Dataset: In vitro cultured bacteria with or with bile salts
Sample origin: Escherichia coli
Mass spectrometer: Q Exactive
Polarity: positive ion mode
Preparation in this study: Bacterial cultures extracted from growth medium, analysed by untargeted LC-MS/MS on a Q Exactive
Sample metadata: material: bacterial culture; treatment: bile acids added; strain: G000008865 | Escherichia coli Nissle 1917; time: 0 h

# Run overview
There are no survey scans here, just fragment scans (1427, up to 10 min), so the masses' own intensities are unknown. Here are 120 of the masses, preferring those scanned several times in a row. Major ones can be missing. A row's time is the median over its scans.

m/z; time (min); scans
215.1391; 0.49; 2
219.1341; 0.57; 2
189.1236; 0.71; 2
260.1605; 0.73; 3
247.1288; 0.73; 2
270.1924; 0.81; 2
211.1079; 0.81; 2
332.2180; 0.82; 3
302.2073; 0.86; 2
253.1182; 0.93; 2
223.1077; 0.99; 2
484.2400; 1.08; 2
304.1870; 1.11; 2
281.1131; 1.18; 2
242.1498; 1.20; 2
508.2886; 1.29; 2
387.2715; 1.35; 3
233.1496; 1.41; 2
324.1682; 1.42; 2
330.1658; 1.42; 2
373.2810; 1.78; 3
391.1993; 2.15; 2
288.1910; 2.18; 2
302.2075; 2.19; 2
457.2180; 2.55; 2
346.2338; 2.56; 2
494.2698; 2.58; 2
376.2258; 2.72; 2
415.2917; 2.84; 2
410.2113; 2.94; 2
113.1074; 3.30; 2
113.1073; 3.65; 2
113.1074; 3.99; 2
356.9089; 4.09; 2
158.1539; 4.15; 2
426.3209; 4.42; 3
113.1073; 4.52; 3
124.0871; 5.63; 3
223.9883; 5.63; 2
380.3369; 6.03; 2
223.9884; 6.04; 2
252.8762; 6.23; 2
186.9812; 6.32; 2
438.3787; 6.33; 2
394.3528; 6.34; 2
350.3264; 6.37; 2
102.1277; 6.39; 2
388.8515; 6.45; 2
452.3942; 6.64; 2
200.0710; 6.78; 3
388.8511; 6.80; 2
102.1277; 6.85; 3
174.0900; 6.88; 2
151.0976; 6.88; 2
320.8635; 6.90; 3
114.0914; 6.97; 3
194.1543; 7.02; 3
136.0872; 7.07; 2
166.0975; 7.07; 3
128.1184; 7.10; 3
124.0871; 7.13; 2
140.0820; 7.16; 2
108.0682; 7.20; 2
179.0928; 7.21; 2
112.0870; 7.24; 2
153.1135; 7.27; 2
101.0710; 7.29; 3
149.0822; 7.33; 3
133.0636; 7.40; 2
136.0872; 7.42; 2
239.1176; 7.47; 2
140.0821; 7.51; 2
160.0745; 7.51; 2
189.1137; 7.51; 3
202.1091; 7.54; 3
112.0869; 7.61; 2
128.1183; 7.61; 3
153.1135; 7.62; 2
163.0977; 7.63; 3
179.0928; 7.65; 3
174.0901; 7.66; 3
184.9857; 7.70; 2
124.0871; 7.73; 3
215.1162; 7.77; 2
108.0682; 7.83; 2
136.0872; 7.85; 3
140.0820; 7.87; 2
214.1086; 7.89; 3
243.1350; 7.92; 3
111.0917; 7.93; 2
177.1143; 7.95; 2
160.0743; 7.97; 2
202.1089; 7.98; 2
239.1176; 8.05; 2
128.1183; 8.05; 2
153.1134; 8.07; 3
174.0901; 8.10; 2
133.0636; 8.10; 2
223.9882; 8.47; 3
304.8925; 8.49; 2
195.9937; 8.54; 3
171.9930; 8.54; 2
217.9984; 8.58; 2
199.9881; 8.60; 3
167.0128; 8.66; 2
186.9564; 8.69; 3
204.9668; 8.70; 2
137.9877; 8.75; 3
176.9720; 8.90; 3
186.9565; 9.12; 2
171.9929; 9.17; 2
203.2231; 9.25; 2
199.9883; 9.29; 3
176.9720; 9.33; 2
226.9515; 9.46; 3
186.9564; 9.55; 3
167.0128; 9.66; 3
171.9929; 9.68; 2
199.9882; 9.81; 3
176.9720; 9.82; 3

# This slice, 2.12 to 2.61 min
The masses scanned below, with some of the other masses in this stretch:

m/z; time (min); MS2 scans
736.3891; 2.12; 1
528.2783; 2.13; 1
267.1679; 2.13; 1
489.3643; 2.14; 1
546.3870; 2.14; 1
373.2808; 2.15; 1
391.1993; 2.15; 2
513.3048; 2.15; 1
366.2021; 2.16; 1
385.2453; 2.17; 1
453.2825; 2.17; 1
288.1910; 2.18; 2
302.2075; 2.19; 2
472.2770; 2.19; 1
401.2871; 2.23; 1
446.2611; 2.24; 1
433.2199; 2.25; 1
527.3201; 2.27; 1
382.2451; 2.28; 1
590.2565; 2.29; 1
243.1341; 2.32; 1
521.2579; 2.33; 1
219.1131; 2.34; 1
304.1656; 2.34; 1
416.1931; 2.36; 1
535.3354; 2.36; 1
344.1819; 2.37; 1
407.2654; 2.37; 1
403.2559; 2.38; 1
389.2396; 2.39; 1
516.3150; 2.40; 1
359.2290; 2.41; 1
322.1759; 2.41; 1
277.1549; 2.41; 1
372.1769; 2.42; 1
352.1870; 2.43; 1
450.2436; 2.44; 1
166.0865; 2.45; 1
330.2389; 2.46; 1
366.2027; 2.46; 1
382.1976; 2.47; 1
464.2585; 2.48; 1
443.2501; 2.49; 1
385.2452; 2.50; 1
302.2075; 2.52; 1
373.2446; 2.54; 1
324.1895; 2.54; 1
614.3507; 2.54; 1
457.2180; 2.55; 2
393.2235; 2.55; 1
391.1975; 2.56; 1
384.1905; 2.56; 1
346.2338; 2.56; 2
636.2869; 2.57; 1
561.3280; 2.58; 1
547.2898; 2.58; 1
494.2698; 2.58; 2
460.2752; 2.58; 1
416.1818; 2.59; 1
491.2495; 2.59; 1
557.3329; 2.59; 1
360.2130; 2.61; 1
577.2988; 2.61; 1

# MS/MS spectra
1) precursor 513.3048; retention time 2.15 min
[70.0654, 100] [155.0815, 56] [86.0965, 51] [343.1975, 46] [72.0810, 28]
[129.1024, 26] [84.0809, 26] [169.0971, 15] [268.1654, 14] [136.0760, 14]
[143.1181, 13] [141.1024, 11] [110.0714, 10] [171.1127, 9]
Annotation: C23H41N6O7+; most likely C23H40N6O7 as [M+H]+. No structure assigned.
Annotated peaks: 70.0654 C4H8N+; 72.0810 C4H10N+; 84.0809 C5H10N+; 86.0965 C5H12N+; 110.0714 C5H8N3+; 129.1024 C6H13N2O+; 136.0760 C8H10NO+; 141.1024 C7H13N2O+; 143.1181 C7H15N2O+; 155.0815 C7H11N2O2+; 169.0971 C8H13N2O2+; 171.1127 C8H15N2O2+; 268.1654 C13H22N3O3+; 343.1975 C15H27N4O5+ loss of C8H14N2O2

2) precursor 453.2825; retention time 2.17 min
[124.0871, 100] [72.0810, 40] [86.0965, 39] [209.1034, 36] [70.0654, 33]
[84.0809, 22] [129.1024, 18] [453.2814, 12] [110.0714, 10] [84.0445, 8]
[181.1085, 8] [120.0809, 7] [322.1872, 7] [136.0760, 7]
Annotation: C21H37N6O5+; most likely C21H36N6O5 as [M+H]+. No structure assigned. Class: Polypeptides. A better scan would help confirm this.
Annotated peaks: 70.0654 C4H8N+; 72.0810 C4H10N+; 84.0445 C4H6NO+; 84.0809 C5H10N+; 86.0965 C5H12N+; 110.0714 C5H8N3+; 120.0809 C8H10N+; 124.0871 C6H10N3+; 129.1024 C6H13N2O+; 136.0760 C8H10NO+; 181.1085 C8H13N4O+; 209.1034 C9H13N4O2+; 322.1872 C15H24N5O3+ loss of C6H13NO2; 453.2814 C21H37N6O5+ precursor

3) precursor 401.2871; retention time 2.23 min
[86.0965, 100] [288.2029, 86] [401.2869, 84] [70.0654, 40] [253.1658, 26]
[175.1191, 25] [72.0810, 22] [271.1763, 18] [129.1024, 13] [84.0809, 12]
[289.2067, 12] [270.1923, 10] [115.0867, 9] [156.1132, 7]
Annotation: [M+H]+ of C18H36N6O4; a weak lead is Ile-Arg-Leu, CCC(C)C(N)C(=O)NC(CCCN=C(N)N)C(=O)NC(CC(C)C)C(=O)O or something close to it. Class: Polypeptides.
Annotated peaks: 70.0654 C4H8N+; 72.0810 C4H10N+; 84.0809 C5H10N+; 86.0965 C5H12N+; 115.0867 C5H11N2O+; 129.1024 C6H13N2O+; 156.1132 C7H14N3O+; 175.1191 C6H15N4O2+; 253.1658 C12H21N4O2+ loss of C6H16N2O2; 270.1923 C12H24N5O2+ loss of C6H13NO2; 271.1763 C12H23N4O3+ loss of C6H14N2O; 288.2029 C12H26N5O3+ loss of C6H11NO; 401.2869 C18H37N6O4+ precursor

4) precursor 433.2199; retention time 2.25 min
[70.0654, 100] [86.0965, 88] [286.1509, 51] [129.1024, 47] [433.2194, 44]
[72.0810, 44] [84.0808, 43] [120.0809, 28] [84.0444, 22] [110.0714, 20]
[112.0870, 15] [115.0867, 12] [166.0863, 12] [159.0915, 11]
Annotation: C20H29N6O5+; most likely C20H28N6O5 as [M+H]+. No structure assigned.
Chance of each structure: 16% N=C(N)NCCCC(NC(=O)C1CCC(=O)N1)C(=O)NC(Cc1ccccc1)C(=O)O as [M+H]+ (in silico); 5% Glu-Arg-Phe, NC(N)=NCCCC(NC(=O)C(N)CCC(=O)O)C(=O)NC(Cc1ccccc1)C(=O)O as [M+H-H2O]+; 79% other
Annotated peaks: 70.0654 C4H8N+; 72.0810 C4H10N+; 84.0444 C4H6NO+; 84.0808 C5H10N+; 86.0965 C5H12N+; 110.0714 C5H8N3+; 112.0870 C5H10N3+; 115.0867 C5H11N2O+; 120.0809 C8H10N+; 129.1024 C6H13N2O+; 159.0915 C10H11N2+; 166.0863 C9H12NO2+; 286.1509 C11H20N5O4+ loss of C9H9NO; 433.2194 C20H29N6O5+ precursor

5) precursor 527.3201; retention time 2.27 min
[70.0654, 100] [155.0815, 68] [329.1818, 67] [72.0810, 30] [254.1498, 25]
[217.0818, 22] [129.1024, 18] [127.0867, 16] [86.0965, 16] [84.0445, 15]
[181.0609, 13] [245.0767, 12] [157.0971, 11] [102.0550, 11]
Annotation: C24H43N6O7+; most likely C24H42N6O7 as [M+H]+. No structure assigned.
Annotated peaks: 70.0654 C4H8N+; 72.0810 C4H10N+; 84.0445 C4H6NO+; 86.0965 C5H12N+; 102.0550 C4H8NO2+; 127.0867 C6H11N2O+; 129.1024 C6H13N2O+; 155.0815 C7H11N2O2+; 157.0971 C7H13N2O2+; 181.0609 C8H9N2O3+; 217.0818 C8H13N2O5+; 245.0767 C9H13N2O6+; 254.1498 C12H20N3O3+; 329.1818 C14H25N4O5+ loss of C10H18N2O2

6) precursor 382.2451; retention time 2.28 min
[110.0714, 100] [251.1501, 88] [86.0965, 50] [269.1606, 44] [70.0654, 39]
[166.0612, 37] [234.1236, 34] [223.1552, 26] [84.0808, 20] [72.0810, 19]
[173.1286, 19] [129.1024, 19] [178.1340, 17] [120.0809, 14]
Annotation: [M+H]+ of C18H31N5O4; a weak lead is CCC(C)C(NC(=O)C(Cc1cnc[nH]1)NC(=O)C(N)CC(C)C)C(=O)O or something close to it. Class: Polypeptides.
Annotated peaks: 70.0654 C4H8N+; 72.0810 C4H10N+; 84.0808 C5H10N+; 86.0965 C5H12N+; 110.0714 C5H8N3+; 120.0809 C8H10N+; 129.1024 C6H13N2O+; 166.0612 C7H8N3O2+; 173.1286 C8H17N2O2+; 178.1340 C10H16N3+; 223.1552 C11H19N4O+ loss of C7H13NO3; 234.1236 C12H16N3O2+ loss of C6H16N2O2; 251.1501 C12H19N4O2+ loss of C6H13NO2; 269.1606 C12H21N4O3+ loss of C6H11NO

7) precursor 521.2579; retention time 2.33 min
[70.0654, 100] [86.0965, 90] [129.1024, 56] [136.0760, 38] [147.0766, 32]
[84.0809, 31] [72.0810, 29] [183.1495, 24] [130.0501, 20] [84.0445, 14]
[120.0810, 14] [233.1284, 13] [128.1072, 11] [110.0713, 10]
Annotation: C25H37N4O8+; most likely C25H36N4O8 as [M+H]+. No structure assigned. Class: Polypeptides.
Chance of each structure for C25H36N4O8 [M+H]+: 15% CCC(C)C(NC(=O)C1CCCN1C(=O)C(N)Cc1ccc(O)cc1)C(=O)NC(CCC(=O)O)C(=O)O (in silico); 5% CC(C)CC(NC(=O)C1CCCN1C(=O)C(N)Cc1ccc(O)cc1)C(=O)NC(CCC(=O)O)C(=O)O (in silico); 80% other
Annotated peaks: 70.0654 C4H8N+; 72.0810 C4H10N+; 84.0445 C4H6NO+; 84.0809 C5H10N+; 86.0965 C5H12N+; 110.0713 C5H8N3+; 120.0810 C8H10N+; 128.1072 C7H14NO+; 129.1024 C6H13N2O+; 130.0501 C5H8NO3+; 136.0760 C8H10NO+; 147.0766 C5H11N2O3+; 183.1495 C10H19N2O+; 233.1284 C13H17N2O2+

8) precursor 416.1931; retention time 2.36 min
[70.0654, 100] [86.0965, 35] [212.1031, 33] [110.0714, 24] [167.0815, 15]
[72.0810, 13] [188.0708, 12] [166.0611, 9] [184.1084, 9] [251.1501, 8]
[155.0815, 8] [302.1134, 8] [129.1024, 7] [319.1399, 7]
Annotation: [M+H]+ of C20H25N5O5; a weak lead is NC(=O)CC(NC(=O)C1CCCN1)C(=O)NC(Cc1c[nH]c2ccccc12)C(=O)O or something close to it.
Annotated peaks: 70.0654 C4H8N+; 72.0810 C4H10N+; 86.0965 C5H12N+; 110.0714 C5H8N3+; 129.1024 C6H13N2O+; 155.0815 C7H11N2O2+; 166.0611 C7H8N3O2+; 167.0815 C8H11N2O2+; 184.1084 C8H14N3O2+; 188.0708 C11H10NO2+; 212.1031 C9H14N3O3+; 251.1501 C12H19N4O2+ loss of C8H7NO3; 302.1134 C15H16N3O4+ loss of C5H10N2O; 319.1399 C15H19N4O4+ loss of C5H7NO

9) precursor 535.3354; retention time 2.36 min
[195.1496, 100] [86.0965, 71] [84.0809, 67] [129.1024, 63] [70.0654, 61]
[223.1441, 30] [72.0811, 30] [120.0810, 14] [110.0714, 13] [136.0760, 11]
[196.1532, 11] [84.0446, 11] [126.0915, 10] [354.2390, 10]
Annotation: Small ions: 136.0760 C8H10NO+, 129.1024 C6H13N2O+, 126.0915 C7H12NO+, 120.0810 C8H10N+, 110.0714 C5H8N3+, 86.0965 C5H12N+, 84.0809 C5H10N+, 84.0446 C4H6NO+, 72.0811 C4H10N+, 70.0654 C4H8N+. Possible markers: 86.0965 (leucine or isoleucine immonium), 84.0809 (lysine or pipecolate immonium), 70.0654 (proline immonium).

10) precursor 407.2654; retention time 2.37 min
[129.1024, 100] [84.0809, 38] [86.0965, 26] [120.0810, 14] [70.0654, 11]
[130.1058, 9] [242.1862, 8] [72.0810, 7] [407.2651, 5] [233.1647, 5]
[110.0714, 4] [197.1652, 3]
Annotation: C21H35N4O4+; most likely C21H34N4O4 as [M+H]+. No structure assigned.
Chance of each structure for C21H34N4O4 [M+H]+: 17% Lys-Leu-Phe, CC(C)CC(NC(=O)C(N)CCCCN)C(=O)NC(Cc1ccccc1)C(=O)O; 12% Lys-Ile-Phe, CCC(C)C(NC(=O)C(N)CCCCN)C(=O)NC(Cc1ccccc1)C(=O)O; 5% Leu-Lys-Phe, CC(C)CC(N)C(=O)NC(CCCCN)C(=O)NC(Cc1ccccc1)C(=O)O; 66% other
Annotated peaks: 70.0654 C4H8N+; 72.0810 C4H10N+; 84.0809 C5H10N+; 86.0965 C5H12N+; 120.0810 C8H10N+; 129.1024 C6H13N2O+; 233.1647 C14H21N2O+ loss of C7H14N2O3; 242.1862 C12H24N3O2+ loss of C9H11NO2; 407.2651 C21H35N4O4+ precursor

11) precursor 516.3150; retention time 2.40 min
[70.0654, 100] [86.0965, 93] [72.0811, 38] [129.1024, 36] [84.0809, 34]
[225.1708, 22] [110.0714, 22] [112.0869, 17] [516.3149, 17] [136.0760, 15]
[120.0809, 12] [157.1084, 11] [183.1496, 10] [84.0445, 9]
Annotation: Small ions: 157.1084 C6H13N4O+, 136.0760 C8H10NO+, 129.1024 C6H13N2O+, 120.0809 C8H10N+, 112.0869 C5H10N3+, 110.0714 C5H8N3+, 86.0965 C5H12N+, 84.0809 C5H10N+, 84.0445 C4H6NO+, 72.0811 C4H10N+, 70.0654 C4H8N+. Possible markers: 110.0714 (histidine immonium), 86.0965 (leucine or isoleucine immonium), 84.0809 (lysine or pipecolate immonium).

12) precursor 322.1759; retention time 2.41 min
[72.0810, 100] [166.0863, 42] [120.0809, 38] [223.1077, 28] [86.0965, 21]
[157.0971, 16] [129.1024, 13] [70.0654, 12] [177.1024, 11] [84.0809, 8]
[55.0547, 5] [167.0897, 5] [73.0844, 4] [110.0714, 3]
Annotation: [M+H]+ of C16H23N3O4; a weak lead is Val-Gly-Phe, CC(C)C(N)C(=O)NCC(=O)NC(Cc1ccccc1)C(=O)O or something close to it. Class: Polypeptides.
Annotated peaks: 55.0547 C4H7+; 70.0654 C4H8N+; 72.0810 C4H10N+; 84.0809 C5H10N+; 86.0965 C5H12N+; 120.0809 C8H10N+; 129.1024 C6H13N2O+ loss of C10H11NO3; 157.0971 C7H13N2O2+ loss of C9H11NO2; 166.0863 C9H12NO2+ loss of C7H12N2O2; 177.1024 C10H13N2O+ loss of C6H11NO3; 223.1077 C11H15N2O3+ loss of C5H9NO

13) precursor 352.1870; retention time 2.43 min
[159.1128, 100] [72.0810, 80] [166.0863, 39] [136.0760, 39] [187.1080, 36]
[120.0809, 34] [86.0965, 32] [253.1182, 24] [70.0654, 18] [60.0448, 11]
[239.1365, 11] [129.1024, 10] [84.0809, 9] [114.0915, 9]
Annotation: [M+H]+ of C17H25N3O5; a weak lead is Val-Ser-Phe, CC(C)C(N)C(=O)NC(CO)C(=O)NC(Cc1ccccc1)C(=O)O or something close to it.
Annotated peaks: 60.0448 C2H6NO+; 70.0654 C4H8N+; 72.0810 C4H10N+; 84.0809 C5H10N+; 86.0965 C5H12N+; 114.0915 C6H12NO+; 120.0809 C8H10N+; 129.1024 C6H13N2O+; 136.0760 C8H10NO+; 159.1128 C7H15N2O2+ loss of C10H11NO3; 166.0863 C9H12NO2+ loss of C8H14N2O3; 187.1080 C8H15N2O3+ loss of C9H11NO2; 253.1182 C12H17N2O4+ loss of C5H9NO

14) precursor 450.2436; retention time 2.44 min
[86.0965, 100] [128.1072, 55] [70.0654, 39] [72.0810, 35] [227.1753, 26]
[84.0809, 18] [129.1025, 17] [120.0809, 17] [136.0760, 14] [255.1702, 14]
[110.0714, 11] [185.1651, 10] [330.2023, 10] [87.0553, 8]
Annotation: C22H33N4O6+; most likely C22H32N4O6 as [M+H]+. No structure assigned. What was isolated is the M+1 isotope of that ion.

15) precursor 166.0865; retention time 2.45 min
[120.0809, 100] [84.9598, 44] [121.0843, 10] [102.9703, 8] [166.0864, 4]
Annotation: [M+H]+ of C9H11NO2; best candidate, uncertain: Phenylalanine, NC(Cc1ccccc1)C(=O)O.
Chance of each structure for C9H11NO2 [M+H]+: 50% Phenylalanine, NC(Cc1ccccc1)C(=O)O; 50% other
Annotated peaks: 120.0809 C8H10N+ loss of CH2O2; 166.0864 C9H12NO2+ precursor

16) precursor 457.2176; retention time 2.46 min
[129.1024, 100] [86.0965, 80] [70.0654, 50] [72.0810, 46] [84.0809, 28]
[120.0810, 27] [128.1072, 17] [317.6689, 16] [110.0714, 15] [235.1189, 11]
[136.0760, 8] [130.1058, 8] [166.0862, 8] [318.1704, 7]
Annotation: Best ion formula, uncertain: C21H33N2O9+. A better scan would help confirm this.
Annotated peaks: 70.0654 C4H8N+; 72.0810 C4H10N+; 84.0809 C5H10N+; 86.0965 C5H12N+; 120.0810 C8H10N+; 128.1072 C7H14NO+; 129.1024 C6H13N2O+; 136.0760 C8H10NO+; 166.0862 C9H12NO2+; 318.1704 C18H24NO4+ loss of C3H9NO5

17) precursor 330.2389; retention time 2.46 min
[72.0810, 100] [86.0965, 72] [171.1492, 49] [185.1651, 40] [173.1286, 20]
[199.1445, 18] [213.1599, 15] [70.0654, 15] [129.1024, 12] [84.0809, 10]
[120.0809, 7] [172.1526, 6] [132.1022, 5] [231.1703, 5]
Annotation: [M+H]+ of C16H31N3O4; a weak lead is Val-Val-Ile, CCC(C)C(NC(=O)C(NC(=O)C(N)C(C)C)C(C)C)C(=O)O or something close to it.
Chance of each structure for C16H31N3O4 [M+H]+: 21% Val-Val-Ile, CCC(C)C(NC(=O)C(NC(=O)C(N)C(C)C)C(C)C)C(=O)O; 13% Val-Ile-Val, CCC(C)C(NC(=O)C(N)C(C)C)C(=O)NC(C(=O)O)C(C)C; 66% other
Annotated peaks: 70.0654 C4H8N+; 72.0810 C4H10N+; 84.0809 C5H10N+; 86.0965 C5H12N+; 120.0809 C8H10N+; 129.1024 C6H13N2O+; 132.1022 C6H14NO2+ loss of C10H18N2O2; 171.1492 C9H19N2O+ loss of C7H13NO3; 173.1286 C8H17N2O2+ loss of C8H15NO2; 185.1651 C10H21N2O+ loss of C6H11NO3; 199.1445 C10H19N2O2+ loss of C6H13NO2; 213.1599 C11H21N2O2+ loss of C5H11NO2; 231.1703 C11H23N2O3+ loss of C5H9NO

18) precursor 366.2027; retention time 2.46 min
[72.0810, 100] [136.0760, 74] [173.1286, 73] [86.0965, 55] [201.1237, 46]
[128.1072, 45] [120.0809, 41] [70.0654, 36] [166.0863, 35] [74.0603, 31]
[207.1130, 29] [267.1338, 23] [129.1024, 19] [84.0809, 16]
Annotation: [M+H]+ of C18H27N3O5; a weak lead is Ser-Ile-Phe, CCC(C)C(NC(=O)C(N)CO)C(=O)NC(Cc1ccccc1)C(=O)O or something close to it.
Annotated peaks: 70.0654 C4H8N+; 72.0810 C4H10N+; 74.0603 C3H8NO+; 84.0809 C5H10N+; 86.0965 C5H12N+; 120.0809 C8H10N+; 128.1072 C7H14NO+; 129.1024 C6H13N2O+; 136.0760 C8H10NO+; 166.0863 C9H12NO2+; 173.1286 C8H17N2O2+ loss of C10H11NO3; 201.1237 C9H17N2O3+ loss of C9H11NO2; 207.1130 C11H15N2O2+ loss of C7H13NO3; 267.1338 C13H19N2O4+ loss of C5H9NO

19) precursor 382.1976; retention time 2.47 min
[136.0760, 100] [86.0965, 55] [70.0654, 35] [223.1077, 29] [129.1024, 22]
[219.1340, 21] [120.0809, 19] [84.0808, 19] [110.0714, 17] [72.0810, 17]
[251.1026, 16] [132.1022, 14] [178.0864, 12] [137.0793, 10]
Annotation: C18H28N3O6+; most likely C18H27N3O6 as [M+H]+. No structure assigned.
Chance of each structure for C18H27N3O6 [M+H]+: 21% Tyr-Ser-Ile, CCC(C)C(NC(=O)C(CO)NC(=O)C(N)Cc1ccc(O)cc1)C(=O)O; 16% Tyr-Ser-Leu, CC(C)CC(NC(=O)C(CO)NC(=O)C(N)Cc1ccc(O)cc1)C(=O)O; 63% other
Annotated peaks: 70.0654 C4H8N+; 72.0810 C4H10N+; 84.0808 C5H10N+; 86.0965 C5H12N+; 110.0714 C5H8N3+; 120.0809 C8H10N+; 129.1024 C6H13N2O+; 132.1022 C6H14NO2+; 136.0760 C8H10NO+; 178.0864 C10H12NO2+; 219.1340 C9H19N2O4+ loss of C9H9NO2; 223.1077 C11H15N2O3+ loss of C7H13NO3; 251.1026 C12H15N2O4+ loss of C6H13NO2

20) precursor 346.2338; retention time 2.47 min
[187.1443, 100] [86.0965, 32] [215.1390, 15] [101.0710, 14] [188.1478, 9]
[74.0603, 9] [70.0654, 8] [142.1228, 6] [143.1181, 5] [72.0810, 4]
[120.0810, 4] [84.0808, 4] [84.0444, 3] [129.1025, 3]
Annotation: C16H32N3O5+; most likely C16H31N3O5 as [M+H]+. No structure assigned.
Chance of each structure for C16H31N3O5 [M+H]+: 13% Thr-Ile-Ile, CCC(C)C(NC(=O)C(NC(=O)C(N)C(C)O)C(C)CC)C(=O)O; 7% Thr-Ile-Leu, CCC(C)C(NC(=O)C(N)C(C)O)C(=O)NC(CC(C)C)C(=O)O; 5% Thr-Leu-Ile, CCC(C)C(NC(=O)C(CC(C)C)NC(=O)C(N)C(C)O)C(=O)O; 75% other
Annotated peaks: 70.0654 C4H8N+; 72.0810 C4H10N+; 74.0603 C3H8NO+; 86.0965 C5H12N+; 101.0710 C4H9N2O+; 142.1228 C8H16NO+; 143.1181 C7H15N2O+; 187.1443 C9H19N2O2+ loss of C7H13NO3; 215.1390 C10H19N2O3+ loss of C6H13NO2

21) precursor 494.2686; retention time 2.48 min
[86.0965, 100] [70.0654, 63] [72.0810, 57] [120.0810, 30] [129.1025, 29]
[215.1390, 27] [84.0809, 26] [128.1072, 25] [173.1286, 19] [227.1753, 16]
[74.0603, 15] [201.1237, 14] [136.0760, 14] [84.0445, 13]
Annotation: Tentative formulas, best first: C25H40N3O5S+ 0.55. If right, neutral C25H39N3O5S, [M+H]+. Assuming C25H40N3O5S+: fragment formulas: 227.1753 C12H23N2O2+, 215.1390 C10H19N2O3+, 201.1237 C9H17N2O3+, 173.1286 C8H17N2O2+, 136.0760 C8H10NO+, 129.1025 C6H13N2O+, 128.1072 C7H14NO+, 120.0810 C8H10N+, 86.0965 C5H12N+, 84.0809 C5H10N+, 84.0445 C4H6NO+, 74.0603 C3H8NO+, 72.0810 C4H10N+, 70.0654 C4H8N+.

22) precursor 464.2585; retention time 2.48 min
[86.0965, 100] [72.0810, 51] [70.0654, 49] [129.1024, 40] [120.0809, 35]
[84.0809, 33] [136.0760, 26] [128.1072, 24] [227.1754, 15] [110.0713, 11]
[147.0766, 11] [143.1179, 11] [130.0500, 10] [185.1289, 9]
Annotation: Best ion formula, uncertain: C23H35N4O6+. What was isolated is the M+1 isotope of that ion.

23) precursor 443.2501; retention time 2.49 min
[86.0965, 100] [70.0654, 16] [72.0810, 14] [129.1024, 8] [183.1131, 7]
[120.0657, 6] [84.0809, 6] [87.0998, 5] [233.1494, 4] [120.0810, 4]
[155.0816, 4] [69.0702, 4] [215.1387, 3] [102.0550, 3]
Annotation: Best ion formula, uncertain: C20H35N4O7+. Another ion of the same compound would help confirm this.
Annotated peaks: 70.0654 C4H8N+; 72.0810 C4H10N+; 84.0809 C5H10N+; 86.0965 C5H12N+; 120.0657 C4H10NO3+; 129.1024 C6H13N2O+; 183.1131 C9H15N2O2+; 233.1494 C10H21N2O4+

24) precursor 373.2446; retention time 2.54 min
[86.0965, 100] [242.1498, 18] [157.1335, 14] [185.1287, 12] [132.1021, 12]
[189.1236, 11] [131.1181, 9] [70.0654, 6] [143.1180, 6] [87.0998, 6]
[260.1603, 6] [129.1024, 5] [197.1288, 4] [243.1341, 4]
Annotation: [M+H]+ of C17H32N4O5; a weak lead is Gln-Leu-Ile, CCC(C)C(NC(=O)C(CC(C)C)NC(=O)C(N)CCC(N)=O)C(=O)O or something close to it.
Annotated peaks: 70.0654 C4H8N+; 86.0965 C5H12N+; 129.1024 C6H13N2O+; 131.1181 C6H15N2O+; 132.1021 C6H14NO2+; 143.1180 C7H15N2O+; 157.1335 C8H17N2O+; 185.1287 C9H17N2O2+ loss of C8H16N2O3; 189.1236 C8H17N2O3+ loss of C9H16N2O2; 197.1288 C10H17N2O2+ loss of C7H16N2O3; 242.1498 C11H20N3O3+ loss of C6H13NO2; 243.1341 C11H19N2O4+ loss of C6H14N2O; 260.1603 C11H22N3O4+ loss of C6H11NO

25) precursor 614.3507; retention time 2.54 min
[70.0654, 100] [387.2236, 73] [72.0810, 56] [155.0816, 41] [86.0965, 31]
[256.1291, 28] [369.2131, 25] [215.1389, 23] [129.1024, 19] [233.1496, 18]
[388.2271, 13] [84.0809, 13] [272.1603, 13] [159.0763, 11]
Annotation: C27H48N7O9+; most likely C27H47N7O9 as [M+H]+. No structure assigned.
Annotated peaks: 70.0654 C4H8N+; 72.0810 C4H10N+; 84.0809 C5H10N+; 86.0965 C5H12N+; 129.1024 C6H13N2O+; 155.0816 C7H11N2O2+; 159.0763 C6H11N2O3+; 215.1389 C10H19N2O3+; 233.1496 C10H21N2O4+; 256.1291 C11H18N3O4+; 272.1603 C12H22N3O4+; 387.2236 C17H31N4O6+

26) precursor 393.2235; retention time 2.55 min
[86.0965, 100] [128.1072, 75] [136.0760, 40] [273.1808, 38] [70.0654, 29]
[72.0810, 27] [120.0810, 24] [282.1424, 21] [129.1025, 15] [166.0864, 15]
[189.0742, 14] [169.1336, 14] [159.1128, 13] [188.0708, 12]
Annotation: C17H33N2O8+; most likely C17H32N2O8 as [M+H]+. No structure assigned. A better scan would help confirm this.
Annotated peaks: 70.0654 C4H8N+; 72.0810 C4H10N+; 86.0965 C5H12N+; 120.0810 C8H10N+; 128.1072 C7H14NO+; 129.1025 C6H13N2O+; 136.0760 C8H10NO+; 159.1128 C7H15N2O2+; 166.0864 C9H12NO2+; 169.1336 C9H17N2O+; 188.0708 C11H10NO2+; 273.1808 C13H25N2O4+ loss of C4H8O4

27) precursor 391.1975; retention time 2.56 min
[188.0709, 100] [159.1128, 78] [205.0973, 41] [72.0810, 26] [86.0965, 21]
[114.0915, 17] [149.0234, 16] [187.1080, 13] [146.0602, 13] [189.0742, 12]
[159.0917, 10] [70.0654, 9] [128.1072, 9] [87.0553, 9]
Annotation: C19H27N4O5+; most likely C19H26N4O5 as [M+H]+. No structure assigned.
Chance of each structure for C19H26N4O5 [M+H]+: 21% CC(C)C(N)C(=O)NC(CO)C(=O)NC(Cc1c[nH]c2ccccc12)C(=O)O; 3% CC(C)C(NC(=O)C(N)CO)C(=O)NC(Cc1c[nH]c2ccccc12)C(=O)O; 76% other
Annotated peaks: 70.0654 C4H8N+; 72.0810 C4H10N+; 86.0965 C5H12N+; 87.0553 C3H7N2O+; 114.0915 C6H12NO+; 128.1072 C7H14NO+; 146.0602 C9H8NO+; 149.0234 C8H5O3+; 159.0917 C10H11N2+; 159.1128 C7H15N2O2+; 187.1080 C8H15N2O3+; 188.0709 C11H10NO2+; 205.0973 C11H13N2O2+ loss of C8H14N2O3

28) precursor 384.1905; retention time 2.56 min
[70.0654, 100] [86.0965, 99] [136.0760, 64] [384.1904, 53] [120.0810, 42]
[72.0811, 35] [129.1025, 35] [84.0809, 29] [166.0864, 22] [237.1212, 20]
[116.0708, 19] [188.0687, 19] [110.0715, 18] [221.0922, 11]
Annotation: Comes out with scan 20, and together they fit one molecule, C16H31N3O5, as [M+H]+ there and [M+K]+ here. Without that clue: Small ions: 136.0760 C8H10NO+, 129.1025 C6H13N2O+, 120.0810 C8H10N+, 116.0708 C5H10NO2+, 110.0715 C5H8N3+, 86.0965 C5H12N+, 84.0809 C5H10N+, 72.0811 C4H10N+, 70.0654 C4H8N+. Possible markers: 136.0760 (tyrosine immonium), 120.0810 (phenylalanine immonium), 110.0715 (histidine immonium).

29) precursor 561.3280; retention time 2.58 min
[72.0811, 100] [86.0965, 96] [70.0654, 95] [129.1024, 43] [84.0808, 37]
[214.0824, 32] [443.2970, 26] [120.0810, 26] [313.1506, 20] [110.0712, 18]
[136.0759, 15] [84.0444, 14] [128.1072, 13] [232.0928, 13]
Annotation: Small ions: 136.0759 C8H10NO+, 129.1024 C6H13N2O+, 128.1072 C7H14NO+, 120.0810 C8H10N+, 110.0712 C5H8N3+, 86.0965 C5H12N+, 84.0808 C5H10N+, 84.0444 C4H6NO+, 72.0811 C4H10N+, 70.0654 C4H8N+. Possible markers: 136.0759 (tyrosine immonium), 120.0810 (phenylalanine immonium), 110.0712 (histidine immonium). Tentative formulas, best first: C29H45N4O7+ 0.46.

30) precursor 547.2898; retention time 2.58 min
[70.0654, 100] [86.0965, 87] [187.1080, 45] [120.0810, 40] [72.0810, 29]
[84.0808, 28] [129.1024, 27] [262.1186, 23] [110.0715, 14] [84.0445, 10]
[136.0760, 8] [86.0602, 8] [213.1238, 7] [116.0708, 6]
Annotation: Best ion formula, uncertain: C26H39N6O7+.
Chance of each structure for C26H38N6O7 [M+H]+: 12% CC(NC(=O)C1CCCN1C(=O)C(NC(=O)C(CC(N)=O)NC(=O)C(N)Cc1ccccc1)C(C)C)C(=O)O (in silico); 88% other
Annotated peaks: 70.0654 C4H8N+; 72.0810 C4H10N+; 84.0445 C4H6NO+; 84.0808 C5H10N+; 86.0602 C4H8NO+; 86.0965 C5H12N+; 110.0715 C5H8N3+; 116.0708 C5H10NO2+; 120.0810 C8H10N+; 129.1024 C6H13N2O+; 136.0760 C8H10NO+; 187.1080 C8H15N2O3+; 213.1238 C10H17N2O3+; 262.1186 C13H16N3O3+

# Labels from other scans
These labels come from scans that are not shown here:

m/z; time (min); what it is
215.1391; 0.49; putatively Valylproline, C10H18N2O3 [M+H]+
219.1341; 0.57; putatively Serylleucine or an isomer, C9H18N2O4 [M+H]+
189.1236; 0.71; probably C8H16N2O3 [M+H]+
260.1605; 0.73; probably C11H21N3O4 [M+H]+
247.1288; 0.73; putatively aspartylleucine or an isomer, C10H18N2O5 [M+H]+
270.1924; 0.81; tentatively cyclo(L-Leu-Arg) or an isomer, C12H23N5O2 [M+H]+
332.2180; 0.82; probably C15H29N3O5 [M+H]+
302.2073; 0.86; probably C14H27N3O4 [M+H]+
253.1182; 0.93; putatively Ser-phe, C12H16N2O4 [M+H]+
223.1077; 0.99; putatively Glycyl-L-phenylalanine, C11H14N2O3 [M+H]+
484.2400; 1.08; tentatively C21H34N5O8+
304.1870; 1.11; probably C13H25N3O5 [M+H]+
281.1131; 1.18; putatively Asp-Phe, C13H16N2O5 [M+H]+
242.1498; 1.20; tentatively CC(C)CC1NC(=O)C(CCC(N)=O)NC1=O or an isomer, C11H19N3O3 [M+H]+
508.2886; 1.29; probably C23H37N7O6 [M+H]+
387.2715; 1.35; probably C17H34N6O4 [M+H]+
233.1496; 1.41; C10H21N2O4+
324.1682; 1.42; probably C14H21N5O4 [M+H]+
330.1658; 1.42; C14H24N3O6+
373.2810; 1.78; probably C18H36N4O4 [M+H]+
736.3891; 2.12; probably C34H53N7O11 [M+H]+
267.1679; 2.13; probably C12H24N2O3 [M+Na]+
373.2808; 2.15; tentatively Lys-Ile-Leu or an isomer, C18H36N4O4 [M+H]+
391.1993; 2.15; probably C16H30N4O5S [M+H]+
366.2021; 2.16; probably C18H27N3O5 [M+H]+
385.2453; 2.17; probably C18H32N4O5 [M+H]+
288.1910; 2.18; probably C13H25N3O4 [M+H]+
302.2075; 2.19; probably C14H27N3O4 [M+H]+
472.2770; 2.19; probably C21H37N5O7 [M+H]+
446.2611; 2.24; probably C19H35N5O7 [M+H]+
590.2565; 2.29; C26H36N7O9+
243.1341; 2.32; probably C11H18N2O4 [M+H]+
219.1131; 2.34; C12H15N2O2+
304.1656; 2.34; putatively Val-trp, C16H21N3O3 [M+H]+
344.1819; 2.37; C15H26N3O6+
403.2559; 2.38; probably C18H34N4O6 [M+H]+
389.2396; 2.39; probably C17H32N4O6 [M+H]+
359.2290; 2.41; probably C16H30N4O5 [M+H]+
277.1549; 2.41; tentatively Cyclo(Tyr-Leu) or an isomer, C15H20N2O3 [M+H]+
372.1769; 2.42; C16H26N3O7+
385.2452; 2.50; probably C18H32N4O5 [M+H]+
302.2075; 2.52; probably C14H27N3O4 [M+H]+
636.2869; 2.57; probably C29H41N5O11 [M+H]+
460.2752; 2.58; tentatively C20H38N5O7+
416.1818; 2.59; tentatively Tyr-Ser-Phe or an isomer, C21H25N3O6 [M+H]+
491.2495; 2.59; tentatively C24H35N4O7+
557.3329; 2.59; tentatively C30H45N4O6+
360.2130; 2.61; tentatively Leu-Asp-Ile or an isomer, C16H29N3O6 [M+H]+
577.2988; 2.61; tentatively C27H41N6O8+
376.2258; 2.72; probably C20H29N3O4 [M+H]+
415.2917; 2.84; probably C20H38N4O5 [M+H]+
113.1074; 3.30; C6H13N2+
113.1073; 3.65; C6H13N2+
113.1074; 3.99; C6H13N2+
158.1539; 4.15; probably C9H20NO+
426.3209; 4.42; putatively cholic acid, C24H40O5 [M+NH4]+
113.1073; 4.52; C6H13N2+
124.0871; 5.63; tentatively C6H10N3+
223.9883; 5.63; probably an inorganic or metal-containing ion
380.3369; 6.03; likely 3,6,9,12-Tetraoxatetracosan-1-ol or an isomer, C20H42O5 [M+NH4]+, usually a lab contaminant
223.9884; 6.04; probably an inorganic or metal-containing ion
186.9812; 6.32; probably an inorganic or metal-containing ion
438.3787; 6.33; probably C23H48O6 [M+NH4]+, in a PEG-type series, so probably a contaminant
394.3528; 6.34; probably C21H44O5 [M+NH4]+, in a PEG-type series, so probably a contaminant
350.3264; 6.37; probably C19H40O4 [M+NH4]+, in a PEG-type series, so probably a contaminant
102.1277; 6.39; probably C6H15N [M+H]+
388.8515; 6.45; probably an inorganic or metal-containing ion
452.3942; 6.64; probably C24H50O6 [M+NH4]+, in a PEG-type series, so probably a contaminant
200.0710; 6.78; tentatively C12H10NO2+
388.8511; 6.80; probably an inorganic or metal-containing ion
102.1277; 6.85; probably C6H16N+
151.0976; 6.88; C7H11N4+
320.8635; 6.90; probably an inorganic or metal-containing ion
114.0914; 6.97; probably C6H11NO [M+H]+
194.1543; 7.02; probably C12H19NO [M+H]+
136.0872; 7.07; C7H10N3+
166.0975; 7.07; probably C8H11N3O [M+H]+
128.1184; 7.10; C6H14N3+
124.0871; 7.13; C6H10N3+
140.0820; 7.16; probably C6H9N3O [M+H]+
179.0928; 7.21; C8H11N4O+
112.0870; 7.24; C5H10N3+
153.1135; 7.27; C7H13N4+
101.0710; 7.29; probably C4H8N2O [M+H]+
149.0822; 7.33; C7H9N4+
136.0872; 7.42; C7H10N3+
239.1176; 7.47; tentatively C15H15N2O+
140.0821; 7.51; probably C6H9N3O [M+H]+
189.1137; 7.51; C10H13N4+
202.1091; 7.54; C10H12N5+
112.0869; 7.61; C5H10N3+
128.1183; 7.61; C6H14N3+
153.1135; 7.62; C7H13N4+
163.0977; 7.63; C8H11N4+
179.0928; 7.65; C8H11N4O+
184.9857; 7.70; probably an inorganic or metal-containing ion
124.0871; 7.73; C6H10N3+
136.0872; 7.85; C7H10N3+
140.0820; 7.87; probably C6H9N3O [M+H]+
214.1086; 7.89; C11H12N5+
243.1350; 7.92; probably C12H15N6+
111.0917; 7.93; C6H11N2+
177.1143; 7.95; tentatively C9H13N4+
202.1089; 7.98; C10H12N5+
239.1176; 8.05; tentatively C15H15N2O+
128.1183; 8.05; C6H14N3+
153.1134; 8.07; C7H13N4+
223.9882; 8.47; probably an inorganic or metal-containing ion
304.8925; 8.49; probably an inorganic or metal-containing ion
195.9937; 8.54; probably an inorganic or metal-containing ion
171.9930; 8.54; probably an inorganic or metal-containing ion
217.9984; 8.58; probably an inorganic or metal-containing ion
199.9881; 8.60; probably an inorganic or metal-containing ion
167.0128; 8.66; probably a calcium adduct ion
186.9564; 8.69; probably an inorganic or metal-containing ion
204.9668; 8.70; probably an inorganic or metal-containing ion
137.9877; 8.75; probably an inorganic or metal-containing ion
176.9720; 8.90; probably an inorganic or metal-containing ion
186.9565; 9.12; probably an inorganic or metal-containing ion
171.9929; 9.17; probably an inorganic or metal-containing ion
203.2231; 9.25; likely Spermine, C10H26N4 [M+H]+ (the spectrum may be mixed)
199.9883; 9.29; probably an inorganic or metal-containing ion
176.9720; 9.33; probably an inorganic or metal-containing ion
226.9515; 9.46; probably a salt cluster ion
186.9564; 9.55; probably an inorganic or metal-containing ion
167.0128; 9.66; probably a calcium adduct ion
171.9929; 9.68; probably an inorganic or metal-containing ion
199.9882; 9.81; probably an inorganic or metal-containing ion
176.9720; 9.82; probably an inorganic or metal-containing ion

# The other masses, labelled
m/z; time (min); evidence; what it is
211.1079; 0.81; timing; probably [M+H-2H2O]+ of the molecule that gives 247.1288 (putatively aspartylleucine or an isomer)
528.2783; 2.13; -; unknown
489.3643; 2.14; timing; probably [2M+H]+ of the molecule that gives 267.1679 (C12H24N2O3)
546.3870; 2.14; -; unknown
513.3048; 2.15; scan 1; probably C23H40N6O7 [M+H]+
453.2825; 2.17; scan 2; probably C21H36N6O5 [M+H]+
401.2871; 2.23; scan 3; tentatively Ile-Arg-Leu or an isomer, C18H36N6O4 [M+H]+
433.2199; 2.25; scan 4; probably C20H28N6O5 [M+H]+
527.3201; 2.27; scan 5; probably C24H42N6O7 [M+H]+
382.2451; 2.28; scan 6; tentatively CCC(C)C(NC(=O)C(Cc1cnc[nH]1)NC(=O)C(N)CC(C)C)C(=O)O or an isomer, C18H31N5O4 [M+H]+
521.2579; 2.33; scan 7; probably C25H36N4O8 [M+H]+
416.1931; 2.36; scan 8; tentatively NC(=O)CC(NC(=O)C1CCCN1)C(=O)NC(Cc1c[nH]c2ccccc12)C(=O)O or an isomer, C20H25N5O5 [M+H]+
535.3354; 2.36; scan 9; unknown
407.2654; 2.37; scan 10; probably C21H34N4O4 [M+H]+
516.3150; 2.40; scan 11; unknown
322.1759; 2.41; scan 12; tentatively Val-Gly-Phe or an isomer, C16H23N3O4 [M+H]+
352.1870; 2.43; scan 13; tentatively Val-Ser-Phe or an isomer, C17H25N3O5 [M+H]+
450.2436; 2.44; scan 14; perhaps an isotope peak of C22H33N4O6+
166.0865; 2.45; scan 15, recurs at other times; tentatively Phenylalanine, C9H11NO2 [M+H]+ (perhaps background, or a peak's tail)
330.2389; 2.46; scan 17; tentatively Val-Val-Ile or an isomer, C16H31N3O4 [M+H]+
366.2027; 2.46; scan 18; tentatively Ser-Ile-Phe or an isomer, C18H27N3O5 [M+H]+
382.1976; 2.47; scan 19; probably C18H27N3O6 [M+H]+
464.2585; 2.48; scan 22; perhaps an isotope peak of C23H35N4O6+
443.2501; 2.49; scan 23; tentatively C20H35N4O7+
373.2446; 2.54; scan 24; tentatively Gln-Leu-Ile or an isomer, C17H32N4O5 [M+H]+
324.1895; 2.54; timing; probably [M+Na]+ of the molecule that gives 302.2075 (C14H27N3O4)
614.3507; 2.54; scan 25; probably C27H47N7O9 [M+H]+
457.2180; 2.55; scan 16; tentatively C21H33N2O9+
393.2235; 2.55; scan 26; probably C17H32N2O8 [M+H]+
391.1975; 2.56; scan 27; probably C19H26N4O5 [M+H]+
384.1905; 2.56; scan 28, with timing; probably [M+K]+ of the molecule that gives 346.2338 (C16H31N3O5)
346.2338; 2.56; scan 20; probably C16H31N3O5 [M+H]+
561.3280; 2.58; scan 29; unknown
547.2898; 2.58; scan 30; tentatively C26H39N6O7+
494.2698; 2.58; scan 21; unknown
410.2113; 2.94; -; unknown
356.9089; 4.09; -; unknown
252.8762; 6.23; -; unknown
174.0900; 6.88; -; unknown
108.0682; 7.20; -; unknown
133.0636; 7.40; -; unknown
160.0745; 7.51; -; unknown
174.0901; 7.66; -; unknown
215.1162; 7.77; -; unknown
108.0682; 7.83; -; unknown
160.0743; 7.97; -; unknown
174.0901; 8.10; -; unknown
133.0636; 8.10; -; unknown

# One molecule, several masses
- At 0.73 min, 2 masses probably come from one molecule, putatively aspartylleucine or an isomer (C10H18N2O5): 247.1288 [M+H]+ and 211.1079 [M+H-2H2O]+.
- At 2.13 min, 2 masses probably come from one molecule, C12H24N2O3: 267.1679 [M+Na]+ and 489.3643 [2M+H]+.
- At 2.52 min, 2 masses probably come from one molecule, C14H27N3O4: 302.2075 [M+H]+ and 324.1895 [M+Na]+.
- At 2.56 min, 2 masses probably come from one molecule, C16H31N3O5: 346.2338 [M+H]+ and 384.1905 [M+K]+.